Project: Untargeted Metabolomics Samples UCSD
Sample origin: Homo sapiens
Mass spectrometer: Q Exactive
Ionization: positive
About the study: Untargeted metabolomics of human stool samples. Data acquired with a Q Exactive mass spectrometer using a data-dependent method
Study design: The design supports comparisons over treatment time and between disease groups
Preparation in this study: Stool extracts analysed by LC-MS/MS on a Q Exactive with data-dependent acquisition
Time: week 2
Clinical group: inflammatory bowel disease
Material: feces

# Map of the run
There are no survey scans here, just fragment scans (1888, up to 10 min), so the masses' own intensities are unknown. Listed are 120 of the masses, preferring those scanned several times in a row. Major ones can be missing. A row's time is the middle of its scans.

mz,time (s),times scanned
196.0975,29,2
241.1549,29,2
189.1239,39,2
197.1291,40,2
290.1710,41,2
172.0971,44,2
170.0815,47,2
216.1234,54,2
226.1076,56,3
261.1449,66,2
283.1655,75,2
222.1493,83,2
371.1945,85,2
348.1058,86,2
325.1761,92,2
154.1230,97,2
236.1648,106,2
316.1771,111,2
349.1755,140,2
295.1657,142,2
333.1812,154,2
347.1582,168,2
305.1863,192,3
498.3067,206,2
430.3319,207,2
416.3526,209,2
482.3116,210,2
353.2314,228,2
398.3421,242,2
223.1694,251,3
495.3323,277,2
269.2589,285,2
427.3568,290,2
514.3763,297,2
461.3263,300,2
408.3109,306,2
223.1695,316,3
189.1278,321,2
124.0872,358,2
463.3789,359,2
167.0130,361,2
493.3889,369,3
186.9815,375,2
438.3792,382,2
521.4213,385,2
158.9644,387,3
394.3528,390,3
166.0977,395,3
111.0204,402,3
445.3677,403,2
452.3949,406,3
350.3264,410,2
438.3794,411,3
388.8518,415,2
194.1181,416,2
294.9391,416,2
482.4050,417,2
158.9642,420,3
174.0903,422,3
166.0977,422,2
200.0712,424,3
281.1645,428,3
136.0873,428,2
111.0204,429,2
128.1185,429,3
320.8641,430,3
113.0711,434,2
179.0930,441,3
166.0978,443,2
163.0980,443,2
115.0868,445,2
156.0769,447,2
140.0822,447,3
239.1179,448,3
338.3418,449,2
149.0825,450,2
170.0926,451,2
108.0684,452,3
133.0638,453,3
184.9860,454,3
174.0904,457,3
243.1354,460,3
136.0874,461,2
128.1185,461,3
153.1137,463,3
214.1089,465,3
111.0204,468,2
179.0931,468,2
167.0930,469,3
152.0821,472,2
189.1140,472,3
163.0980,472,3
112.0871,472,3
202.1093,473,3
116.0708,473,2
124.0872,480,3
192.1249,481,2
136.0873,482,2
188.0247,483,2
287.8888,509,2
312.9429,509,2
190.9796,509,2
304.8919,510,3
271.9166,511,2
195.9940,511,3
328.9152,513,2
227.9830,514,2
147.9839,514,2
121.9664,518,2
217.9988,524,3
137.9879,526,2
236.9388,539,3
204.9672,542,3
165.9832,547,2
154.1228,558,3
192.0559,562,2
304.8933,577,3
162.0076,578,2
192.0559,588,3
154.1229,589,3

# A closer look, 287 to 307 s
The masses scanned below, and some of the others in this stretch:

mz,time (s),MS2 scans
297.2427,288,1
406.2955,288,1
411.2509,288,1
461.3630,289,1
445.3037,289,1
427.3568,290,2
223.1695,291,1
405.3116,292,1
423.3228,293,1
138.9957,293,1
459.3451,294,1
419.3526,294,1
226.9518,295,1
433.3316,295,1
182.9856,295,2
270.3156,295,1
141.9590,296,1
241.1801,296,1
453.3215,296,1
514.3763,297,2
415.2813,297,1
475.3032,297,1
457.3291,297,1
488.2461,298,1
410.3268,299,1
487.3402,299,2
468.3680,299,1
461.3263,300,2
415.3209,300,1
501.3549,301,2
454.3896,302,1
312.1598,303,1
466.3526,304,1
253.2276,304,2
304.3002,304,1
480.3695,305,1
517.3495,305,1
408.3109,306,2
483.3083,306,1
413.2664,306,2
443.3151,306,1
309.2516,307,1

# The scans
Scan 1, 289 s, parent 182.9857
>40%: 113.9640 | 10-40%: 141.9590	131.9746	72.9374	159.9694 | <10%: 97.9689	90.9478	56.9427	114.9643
Likely inorganic or metal-containing ion. Estimated probability 0.80.

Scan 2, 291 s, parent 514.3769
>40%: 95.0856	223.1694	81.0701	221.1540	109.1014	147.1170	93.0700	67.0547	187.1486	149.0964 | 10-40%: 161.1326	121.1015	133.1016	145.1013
Tentative composition C28H52NO7+. This ion alone may not settle the call. Estimated probability 0.77.
Assigned peaks: m/z 67.0547 C5H7+ | m/z 81.0701 C6H9+ | m/z 93.0700 C7H9+ | m/z 95.0856 C7H11+ | m/z 109.1014 C8H13+ | m/z 121.1015 C9H13+ | m/z 133.1016 C10H13+ | m/z 145.1013 C11H13+ | m/z 147.1170 C11H15+ | m/z 149.0964 C10H13O+ | m/z 161.1326 C12H17+ | m/z 187.1486 C14H19+ | m/z 221.1540 C14H21O2+ | m/z 223.1694 C14H23O2+

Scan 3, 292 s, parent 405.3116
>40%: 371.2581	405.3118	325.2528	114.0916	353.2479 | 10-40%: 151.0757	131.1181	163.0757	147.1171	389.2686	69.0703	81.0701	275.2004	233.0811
Likely formula C24H40N2O3 ([M+H]+, ion C24H41N2O3+). A better scan would help confirm this. Estimated probability 0.77.
Assigned peaks: m/z 69.0703 C5H9+ | m/z 81.0701 C6H9+ | m/z 114.0916 C6H12NO+ | m/z 131.1181 C6H15N2O+ | m/z 147.1171 C11H15+ | m/z 151.0757 C9H11O2+ | m/z 163.0757 C10H11O2+ | m/z 275.2004 C18H27O2+ (loss of C6H14N2O) | m/z 325.2528 C23H33O+ | m/z 405.3118 C24H41N2O3+ (precursor)

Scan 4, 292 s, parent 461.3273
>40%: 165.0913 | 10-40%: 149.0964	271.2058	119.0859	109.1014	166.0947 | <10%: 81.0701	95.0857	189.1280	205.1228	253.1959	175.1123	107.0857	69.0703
Composition C28H45O5+; not identified further. Estimated probability 0.97.
Assigned peaks: m/z 69.0703 C5H9+ | m/z 81.0701 C6H9+ | m/z 95.0857 C7H11+ | m/z 107.0857 C8H11+ | m/z 109.1014 C8H13+ | m/z 119.0859 C9H11+ | m/z 149.0964 C10H13O+ | m/z 165.0913 C10H13O2+ | m/z 175.1123 C12H15O+ | m/z 189.1280 C13H17O+ | m/z 205.1228 C13H17O2+ | m/z 253.1959 C19H25+ | m/z 271.2058 C19H27O+ (loss of C9H18O4)

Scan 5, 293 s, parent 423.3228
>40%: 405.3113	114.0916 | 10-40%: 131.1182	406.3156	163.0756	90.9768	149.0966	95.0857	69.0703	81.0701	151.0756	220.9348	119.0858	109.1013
Tentative composition C24H43N2O4+. Estimated probability 0.81.
Assigned peaks: m/z 69.0703 C5H9+ | m/z 81.0701 C6H9+ | m/z 95.0857 C7H11+ | m/z 109.1013 C8H13+ | m/z 114.0916 C6H12NO+ | m/z 119.0858 C9H11+ | m/z 131.1182 C6H15N2O+ | m/z 149.0966 C10H13O+ | m/z 151.0756 C9H11O2+ | m/z 163.0756 C10H11O2+ | m/z 405.3113 C24H41N2O3+ (loss of H2O)

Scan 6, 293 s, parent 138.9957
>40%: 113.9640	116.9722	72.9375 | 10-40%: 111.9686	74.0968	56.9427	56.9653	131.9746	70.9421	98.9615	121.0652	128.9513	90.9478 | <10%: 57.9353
Likely inorganic or metal-containing ion. Estimated probability 0.80.

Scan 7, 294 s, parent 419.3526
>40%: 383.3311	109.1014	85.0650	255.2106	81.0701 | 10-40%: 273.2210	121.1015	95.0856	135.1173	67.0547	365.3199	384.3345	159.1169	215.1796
Composition C27H47O3+; not identified further. Estimated probability 1.00. Likely class: Steroids and steroid derivatives.
Assigned peaks: m/z 67.0547 C5H7+ | m/z 81.0701 C6H9+ | m/z 85.0650 C5H9O+ | m/z 95.0856 C7H11+ | m/z 109.1014 C8H13+ | m/z 121.1015 C9H13+ | m/z 135.1173 C10H15+ | m/z 159.1169 C12H15+ | m/z 215.1796 C16H23+ | m/z 273.2210 C19H29O+ (loss of C8H18O2) | m/z 365.3199 C27H41+ (loss of 3 H2O) | m/z 383.3311 C27H43O+ (loss of 2 H2O)

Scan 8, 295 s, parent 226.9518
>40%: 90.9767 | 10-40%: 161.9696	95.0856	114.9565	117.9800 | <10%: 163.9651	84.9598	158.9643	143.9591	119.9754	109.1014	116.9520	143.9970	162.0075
Likely salt cluster ion. Estimated probability 0.80.

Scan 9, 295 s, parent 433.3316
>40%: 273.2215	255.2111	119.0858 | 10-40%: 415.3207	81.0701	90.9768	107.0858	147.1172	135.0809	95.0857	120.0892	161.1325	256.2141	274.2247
Likely formula C27H44O4 ([M+H]+, ion C27H45O4+). Estimated probability 0.93.
Assigned peaks: m/z 81.0701 C6H9+ | m/z 95.0857 C7H11+ | m/z 107.0858 C8H11+ | m/z 119.0858 C9H11+ | m/z 135.0809 C9H11O+ | m/z 147.1172 C11H15+ | m/z 161.1325 C12H17+ | m/z 255.2111 C19H27+ (loss of C8H18O4) | m/z 273.2215 C19H29O+ (loss of C8H16O3) | m/z 415.3207 C27H43O3+ (loss of H2O)

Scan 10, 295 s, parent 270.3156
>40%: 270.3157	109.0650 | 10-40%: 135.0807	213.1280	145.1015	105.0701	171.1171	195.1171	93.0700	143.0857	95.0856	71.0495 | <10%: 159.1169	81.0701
Tentative composition C18H40N+. The call may need more than this one scan.

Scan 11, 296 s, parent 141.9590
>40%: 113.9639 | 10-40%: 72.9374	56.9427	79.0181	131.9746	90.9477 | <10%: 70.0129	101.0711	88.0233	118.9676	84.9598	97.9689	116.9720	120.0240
Likely inorganic or metal-containing ion. Estimated probability 0.80.

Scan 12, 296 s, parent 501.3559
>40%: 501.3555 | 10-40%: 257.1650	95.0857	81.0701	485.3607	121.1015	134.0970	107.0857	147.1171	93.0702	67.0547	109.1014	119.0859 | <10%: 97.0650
Likely formula C29H50O5 ([M+Na]+, ion C29H50NaO5+). Estimated probability 0.90. Likely class: Prenol lipids. This ion alone may not settle the call.
Assigned peaks: m/z 67.0547 C5H7+ | m/z 81.0701 C6H9+ | m/z 93.0702 C7H9+ | m/z 95.0857 C7H11+ | m/z 97.0650 C6H9O+ | m/z 107.0857 C8H11+ | m/z 109.1014 C8H13+ | m/z 119.0859 C9H11+ | m/z 121.1015 C9H13+ | m/z 147.1171 C11H15+ | m/z 501.3555 C29H50NaO5+ (precursor)

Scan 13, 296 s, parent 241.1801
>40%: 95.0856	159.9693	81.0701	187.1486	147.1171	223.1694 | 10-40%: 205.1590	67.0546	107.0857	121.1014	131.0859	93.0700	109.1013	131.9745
Likely formula C14H24O3 ([M+H]+, ion C14H25O3+). Estimated probability 0.75.
Assigned peaks: m/z 67.0546 C5H7+ (loss of C9H18O3) | m/z 81.0701 C6H9+ (loss of C8H16O3) | m/z 93.0700 C7H9+ (loss of C7H16O3) | m/z 95.0856 C7H11+ (loss of C7H14O3) | m/z 107.0857 C8H11+ (loss of C6H14O3) | m/z 109.1013 C8H13+ (loss of C6H12O3) | m/z 121.1014 C9H13+ (loss of C5H12O3) | m/z 131.0859 C10H11+ | m/z 147.1171 C11H15+ | m/z 187.1486 C14H19+ (loss of 3 H2O) | m/z 205.1590 C14H21O+ (loss of 2 H2O) | m/z 223.1694 C14H23O2+ (loss of H2O)

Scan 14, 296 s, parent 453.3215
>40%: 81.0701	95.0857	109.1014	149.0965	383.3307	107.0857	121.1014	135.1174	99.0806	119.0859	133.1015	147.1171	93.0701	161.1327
Composition C26H45O6+; not identified further. Estimated probability 0.92.
Assigned peaks: m/z 81.0701 C6H9+ | m/z 93.0701 C7H9+ | m/z 95.0857 C7H11+ | m/z 99.0806 C6H11O+ | m/z 107.0857 C8H11+ | m/z 109.1014 C8H13+ | m/z 119.0859 C9H11+ | m/z 121.1014 C9H13+ | m/z 133.1015 C10H13+ | m/z 135.1174 C10H15+ | m/z 147.1171 C11H15+ | m/z 149.0965 C10H13O+ | m/z 161.1327 C12H17+

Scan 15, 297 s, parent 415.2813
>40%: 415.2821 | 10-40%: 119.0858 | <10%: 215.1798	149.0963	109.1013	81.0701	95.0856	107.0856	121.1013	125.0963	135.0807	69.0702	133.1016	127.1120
[M+Na]+ of C24H40O4; a weak lead is Deoxycholic acid, CC(CCC(=O)O)C1CCC2C3CCC4CC(O)CCC4(C)C3CC(O)C12C or something close to it. A better scan would help confirm this. Estimated probability 0.52.
Assigned peaks: m/z 69.0702 C5H9+ | m/z 81.0701 C6H9+ | m/z 95.0856 C7H11+ | m/z 107.0856 C8H11+ | m/z 109.1013 C8H13+ | m/z 119.0858 C9H11+ | m/z 121.1013 C9H13+ | m/z 125.0963 C8H13O+ | m/z 127.1120 C8H15O+ | m/z 133.1016 C10H13+ | m/z 135.0807 C9H11O+ | m/z 149.0963 C10H13O+ | m/z 215.1798 C16H23+ | m/z 415.2821 C24H40NaO4+ (precursor)
Chance of each structure for C24H40O4 [M+Na]+: CC(CCC(=O)O)C1CCC2C3CCC4CC(O)CCC4(C)C3C(O)CC12C, p=6% | Deoxycholic acid, CC(CCC(=O)O)C1CCC2C3CCC4CC(O)CCC4(C)C3CC(O)C12C, p=6% | Isodeoxycholic acid, CC(CCC(=O)O)C1CCC2C3C(O)CC4CCCCC4(C)C3CC(O)C12C, p=6% | COC(=O)CC(C)C1CCC2C3C(O)CC4CC(O)CCC4(C)C3CCC12C, p=3% | other, p=79%

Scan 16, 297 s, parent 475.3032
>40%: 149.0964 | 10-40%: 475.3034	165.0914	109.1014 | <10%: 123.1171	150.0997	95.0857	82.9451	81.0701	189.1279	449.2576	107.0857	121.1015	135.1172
By mass alone: 149.0964 C10H13O+, 123.1171 C9H15+, 109.1014 C8H13+, 107.0857 C8H11+, 95.0857 C7H11+, 81.0701 C6H9+. Tentative formulas, best first: C26H44NaO6+ 0.25.

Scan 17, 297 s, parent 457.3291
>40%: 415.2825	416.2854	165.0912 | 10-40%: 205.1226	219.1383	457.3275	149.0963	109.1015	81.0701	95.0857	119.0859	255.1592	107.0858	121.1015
Tentative composition C27H46NaO4+. A better scan would help confirm this. Estimated probability 0.77.
Assigned peaks: m/z 81.0701 C6H9+ | m/z 95.0857 C7H11+ | m/z 107.0858 C8H11+ | m/z 109.1015 C8H13+ | m/z 119.0859 C9H11+ | m/z 121.1015 C9H13+ | m/z 149.0963 C10H13O+ | m/z 165.0912 C10H13O2+ | m/z 205.1226 C13H17O2+ | m/z 219.1383 C14H19O2+ | m/z 255.1592 C14H23O4+ | m/z 415.2825 C24H40NaO4+ (loss of C3H6) | m/z 457.3275 C27H46NaO4+ (precursor)

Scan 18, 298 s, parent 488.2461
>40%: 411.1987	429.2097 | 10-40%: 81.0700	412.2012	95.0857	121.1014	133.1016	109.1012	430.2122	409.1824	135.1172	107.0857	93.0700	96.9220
By mass alone: 135.1172 C10H15+, 133.1016 C10H13+, 121.1014 C9H13+, 109.1012 C8H13+, 107.0857 C8H11+, 95.0857 C7H11+, 93.0700 C7H9+, 81.0700 C6H9+.

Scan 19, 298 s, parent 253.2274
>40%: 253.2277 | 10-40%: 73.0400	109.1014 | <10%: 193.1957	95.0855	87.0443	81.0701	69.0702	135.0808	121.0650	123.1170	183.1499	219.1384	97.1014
Composition C15H29N2O+; not identified further. Estimated probability 0.97.
Assigned peaks: m/z 69.0702 C5H9+ (loss of C10H20N2O) | m/z 73.0400 C2H5N2O+ (loss of C13H24) | m/z 81.0701 C6H9+ (loss of C9H20N2O) | m/z 95.0855 C7H11+ (loss of C8H18N2O) | m/z 97.1014 C7H13+ (loss of C8H16N2O) | m/z 109.1014 C8H13+ (loss of C7H16N2O) | m/z 121.0650 C8H9O+ | m/z 123.1170 C9H15+ (loss of C6H14N2O) | m/z 135.0808 C9H11O+ | m/z 183.1499 C10H19N2O+ (loss of C5H10) | m/z 193.1957 C14H25+ (loss of CH4N2O) | m/z 253.2277 C15H29N2O+ (precursor)

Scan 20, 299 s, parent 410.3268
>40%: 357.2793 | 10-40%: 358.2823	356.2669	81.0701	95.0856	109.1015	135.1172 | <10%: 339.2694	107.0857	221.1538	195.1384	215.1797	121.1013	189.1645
Comes out with scan 15, and the two masses fit one molecule, C24H40O4, as [M+Na]+ there and [M+NH4]+ here. That would make the ion C24H44NO4+.
Assigned peaks: m/z 81.0701 C6H9+ | m/z 95.0856 C7H11+ | m/z 107.0857 C8H11+ | m/z 109.1015 C8H13+ | m/z 121.1013 C9H13+ | m/z 135.1172 C10H15+ | m/z 189.1645 C14H21+ | m/z 195.1384 C12H19O2+ | m/z 215.1797 C16H23+ | m/z 221.1538 C14H21O2+ (loss of C10H23NO2) | m/z 339.2694 C24H35O+ | m/z 357.2793 C24H37O2+ (loss of 2 H2O + NH3)

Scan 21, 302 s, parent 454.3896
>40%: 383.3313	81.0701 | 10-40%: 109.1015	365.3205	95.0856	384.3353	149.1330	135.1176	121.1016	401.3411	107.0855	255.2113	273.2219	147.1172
Likely formula C27H48O4 ([M+NH4]+, ion C27H52NO4+). Estimated probability 0.96. Likely class: Steroids and steroid derivatives.
Assigned peaks: m/z 81.0701 C6H9+ | m/z 95.0856 C7H11+ | m/z 107.0855 C8H11+ | m/z 109.1015 C8H13+ | m/z 121.1016 C9H13+ | m/z 135.1176 C10H15+ | m/z 147.1172 C11H15+ | m/z 149.1330 C11H17+ | m/z 365.3205 C27H41+ | m/z 383.3313 C27H43O+ | m/z 401.3411 C27H45O2+ (loss of 2 H2O + NH3)

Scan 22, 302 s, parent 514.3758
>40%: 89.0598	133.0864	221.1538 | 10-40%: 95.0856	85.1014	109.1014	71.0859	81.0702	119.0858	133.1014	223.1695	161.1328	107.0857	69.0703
By mass alone: 161.1328 C12H17+, 133.1014 C10H13+, 133.0864 C6H13O3+, 119.0858 C9H11+, 109.1014 C8H13+, 107.0857 C8H11+, 95.0856 C7H11+, 89.0598 C4H9O2+, 85.1014 C6H13+, 81.0702 C6H9+, 71.0859 C5H11+, 69.0703 C5H9+. Tentative formulas, best first: C28H52NO7+ 0.48.

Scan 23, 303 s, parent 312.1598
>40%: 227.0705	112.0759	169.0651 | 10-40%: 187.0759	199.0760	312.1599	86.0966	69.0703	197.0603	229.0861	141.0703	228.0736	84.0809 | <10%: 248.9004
[M+H]+ of C19H21NO3, probably Piperettine, O=C(C=CC=CC=Cc1ccc2c(c1)OCO2)N1CCCCC1. Estimated probability 0.71.
Assigned peaks: m/z 69.0703 C5H9+ | m/z 84.0809 C5H10N+ tetrahydropyridinium (piperidine type) | m/z 86.0966 C5H12N+ (piece *N1CCCCC1) | m/z 112.0759 C6H10NO+ (piece *C(=O)N1CCCCC1) | m/z 141.0703 C11H9+ (loss of C8H13NO3) | m/z 169.0651 C12H9O+ (loss of C7H13NO2) | m/z 187.0759 C12H11O2+ (loss of C7H11NO) | m/z 197.0603 C13H9O2+ (loss of C6H13NO) | m/z 199.0760 C13H11O2+ (piece *C=CC=CC=Cc1ccc2c(c1)OCO2) | m/z 227.0705 C14H11O3+ (piece *C(=O)C=CC=CC=Cc1ccc2c(c1)OCO2) | m/z 229.0861 C14H13O3+ (piece *C(=O)C=CC=CC=Cc1ccc2c(c1)OCO2) | m/z 312.1599 C19H22NO3+ (precursor)
Chance of each structure for C19H21NO3 [M+H]+: Piperettine, O=C(C=CC=CC=Cc1ccc2c(c1)OCO2)N1CCCCC1, p=71% | other, p=29%

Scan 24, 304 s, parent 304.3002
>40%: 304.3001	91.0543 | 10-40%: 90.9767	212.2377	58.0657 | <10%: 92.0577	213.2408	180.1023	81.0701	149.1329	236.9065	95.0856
Benzododecinium, CCCCCCCCCCCC[N+](C)(C)Cc1ccccc1 or a close isomer (C21H38N, [M]+). Estimated probability 0.92. Likely class: Benzene and substituted derivatives.
Assigned peaks: m/z 58.0657 C3H8N+ | m/z 91.0543 C7H7+ | m/z 212.2377 C14H30N+ (loss of C7H8) | m/z 304.3001 C21H38N+ (precursor)

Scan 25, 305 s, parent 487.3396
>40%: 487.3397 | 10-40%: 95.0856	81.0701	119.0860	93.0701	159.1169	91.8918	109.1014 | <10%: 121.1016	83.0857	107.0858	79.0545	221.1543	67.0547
Likely formula C28H48O5 ([M+Na]+, ion C28H48NaO5+). This ion alone may not settle the call. Estimated probability 0.72.
Assigned peaks: m/z 67.0547 C5H7+ | m/z 79.0545 C6H7+ | m/z 81.0701 C6H9+ | m/z 83.0857 C6H11+ | m/z 93.0701 C7H9+ | m/z 95.0856 C7H11+ | m/z 107.0858 C8H11+ | m/z 109.1014 C8H13+ | m/z 119.0860 C9H11+ | m/z 121.1016 C9H13+ | m/z 159.1169 C12H15+ | m/z 221.1543 C14H21O2+ | m/z 487.3397 C28H48NaO5+ (precursor)

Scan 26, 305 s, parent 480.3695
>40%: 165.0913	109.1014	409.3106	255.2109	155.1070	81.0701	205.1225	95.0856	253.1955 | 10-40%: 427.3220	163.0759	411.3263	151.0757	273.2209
Composition C28H50NO5+; not identified further. Estimated probability 0.99. Likely class: Steroids and steroid derivatives.
Assigned peaks: m/z 81.0701 C6H9+ | m/z 95.0856 C7H11+ | m/z 109.1014 C8H13+ | m/z 151.0757 C9H11O2+ | m/z 155.1070 C9H15O2+ | m/z 163.0759 C10H11O2+ | m/z 165.0913 C10H13O2+ | m/z 205.1225 C13H17O2+ | m/z 253.1955 C19H25+ | m/z 255.2109 C19H27+ | m/z 273.2209 C19H29O+ | m/z 409.3106 C28H41O2+ | m/z 427.3220 C28H43O3+ (loss of 2 H2O + NH3)

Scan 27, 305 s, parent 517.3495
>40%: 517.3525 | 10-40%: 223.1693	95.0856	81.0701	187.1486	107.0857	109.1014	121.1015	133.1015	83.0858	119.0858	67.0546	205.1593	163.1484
Tentative composition C29H50NaO6+. This ion alone may not settle the call. Estimated probability 0.66.
Assigned peaks: m/z 67.0546 C5H7+ | m/z 81.0701 C6H9+ | m/z 83.0858 C6H11+ | m/z 95.0856 C7H11+ | m/z 107.0857 C8H11+ | m/z 109.1014 C8H13+ | m/z 119.0858 C9H11+ | m/z 121.1015 C9H13+ | m/z 133.1015 C10H13+ | m/z 163.1484 C12H19+ | m/z 187.1486 C14H19+ | m/z 205.1593 C14H21O+ | m/z 223.1693 C14H23O2+ | m/z 517.3525 C29H50NaO6+ (precursor)

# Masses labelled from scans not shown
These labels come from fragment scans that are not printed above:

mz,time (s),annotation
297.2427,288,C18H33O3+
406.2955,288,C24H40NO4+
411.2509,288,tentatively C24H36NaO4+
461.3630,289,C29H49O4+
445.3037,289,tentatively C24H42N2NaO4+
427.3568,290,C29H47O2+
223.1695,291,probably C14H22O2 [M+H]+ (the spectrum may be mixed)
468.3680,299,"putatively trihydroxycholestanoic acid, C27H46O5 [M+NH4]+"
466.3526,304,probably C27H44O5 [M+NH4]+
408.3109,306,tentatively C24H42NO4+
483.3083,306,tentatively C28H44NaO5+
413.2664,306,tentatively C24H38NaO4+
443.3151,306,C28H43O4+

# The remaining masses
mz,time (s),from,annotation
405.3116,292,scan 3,probably C24H40N2O3 [M+H]+
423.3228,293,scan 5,tentatively C24H43N2O4+
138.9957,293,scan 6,probably an inorganic or metal-containing ion
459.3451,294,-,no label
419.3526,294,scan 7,C27H47O3+
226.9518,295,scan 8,probably a salt cluster ion
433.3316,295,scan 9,probably C27H44O4 [M+H]+
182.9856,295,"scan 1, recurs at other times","probably an inorganic or metal-containing ion (perhaps background, or a peak's tail)"
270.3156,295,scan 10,tentatively C18H40N+
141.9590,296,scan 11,probably an inorganic or metal-containing ion
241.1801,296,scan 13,probably C14H24O3 [M+H]+
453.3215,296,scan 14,C26H45O6+
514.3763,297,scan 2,tentatively C28H52NO7+
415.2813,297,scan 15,"tentatively Deoxycholic acid or an isomer, C24H40O4 [M+Na]+"
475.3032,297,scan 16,no label
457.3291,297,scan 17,tentatively C27H46NaO4+
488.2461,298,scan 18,no label
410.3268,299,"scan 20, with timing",probably [M+NH4]+ of the molecule that gives 415.2813 (tentatively Deoxycholic acid or an isomer)
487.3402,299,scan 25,probably C28H48O5 [M+Na]+
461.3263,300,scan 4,C28H45O5+
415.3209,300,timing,probably [M+H-2H2O]+ of the molecule that gives 468.3680 (putatively trihydroxycholestanoic acid)
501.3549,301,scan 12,probably C29H50O5 [M+Na]+
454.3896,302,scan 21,probably C27H48O4 [M+NH4]+
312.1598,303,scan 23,"likely Piperettine, C19H21NO3 [M+H]+"
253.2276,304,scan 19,C15H29N2O+
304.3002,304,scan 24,"Benzododecinium or an isomer, C21H38N [M]+, usually a lab contaminant"
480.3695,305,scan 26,C28H50NO5+
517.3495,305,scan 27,tentatively C29H50NaO6+
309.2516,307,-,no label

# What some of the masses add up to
- At 297 s, 2 masses probably come from one molecule, tentatively Deoxycholic acid or an isomer (C24H40O4): 415.2813 [M+Na]+ and 410.3268 [M+NH4]+.
- At 299 s, 2 masses probably come from one molecule, putatively trihydroxycholestanoic acid (C27H46O5): 468.3680 [M+NH4]+ and 415.3209 [M+H-2H2O]+.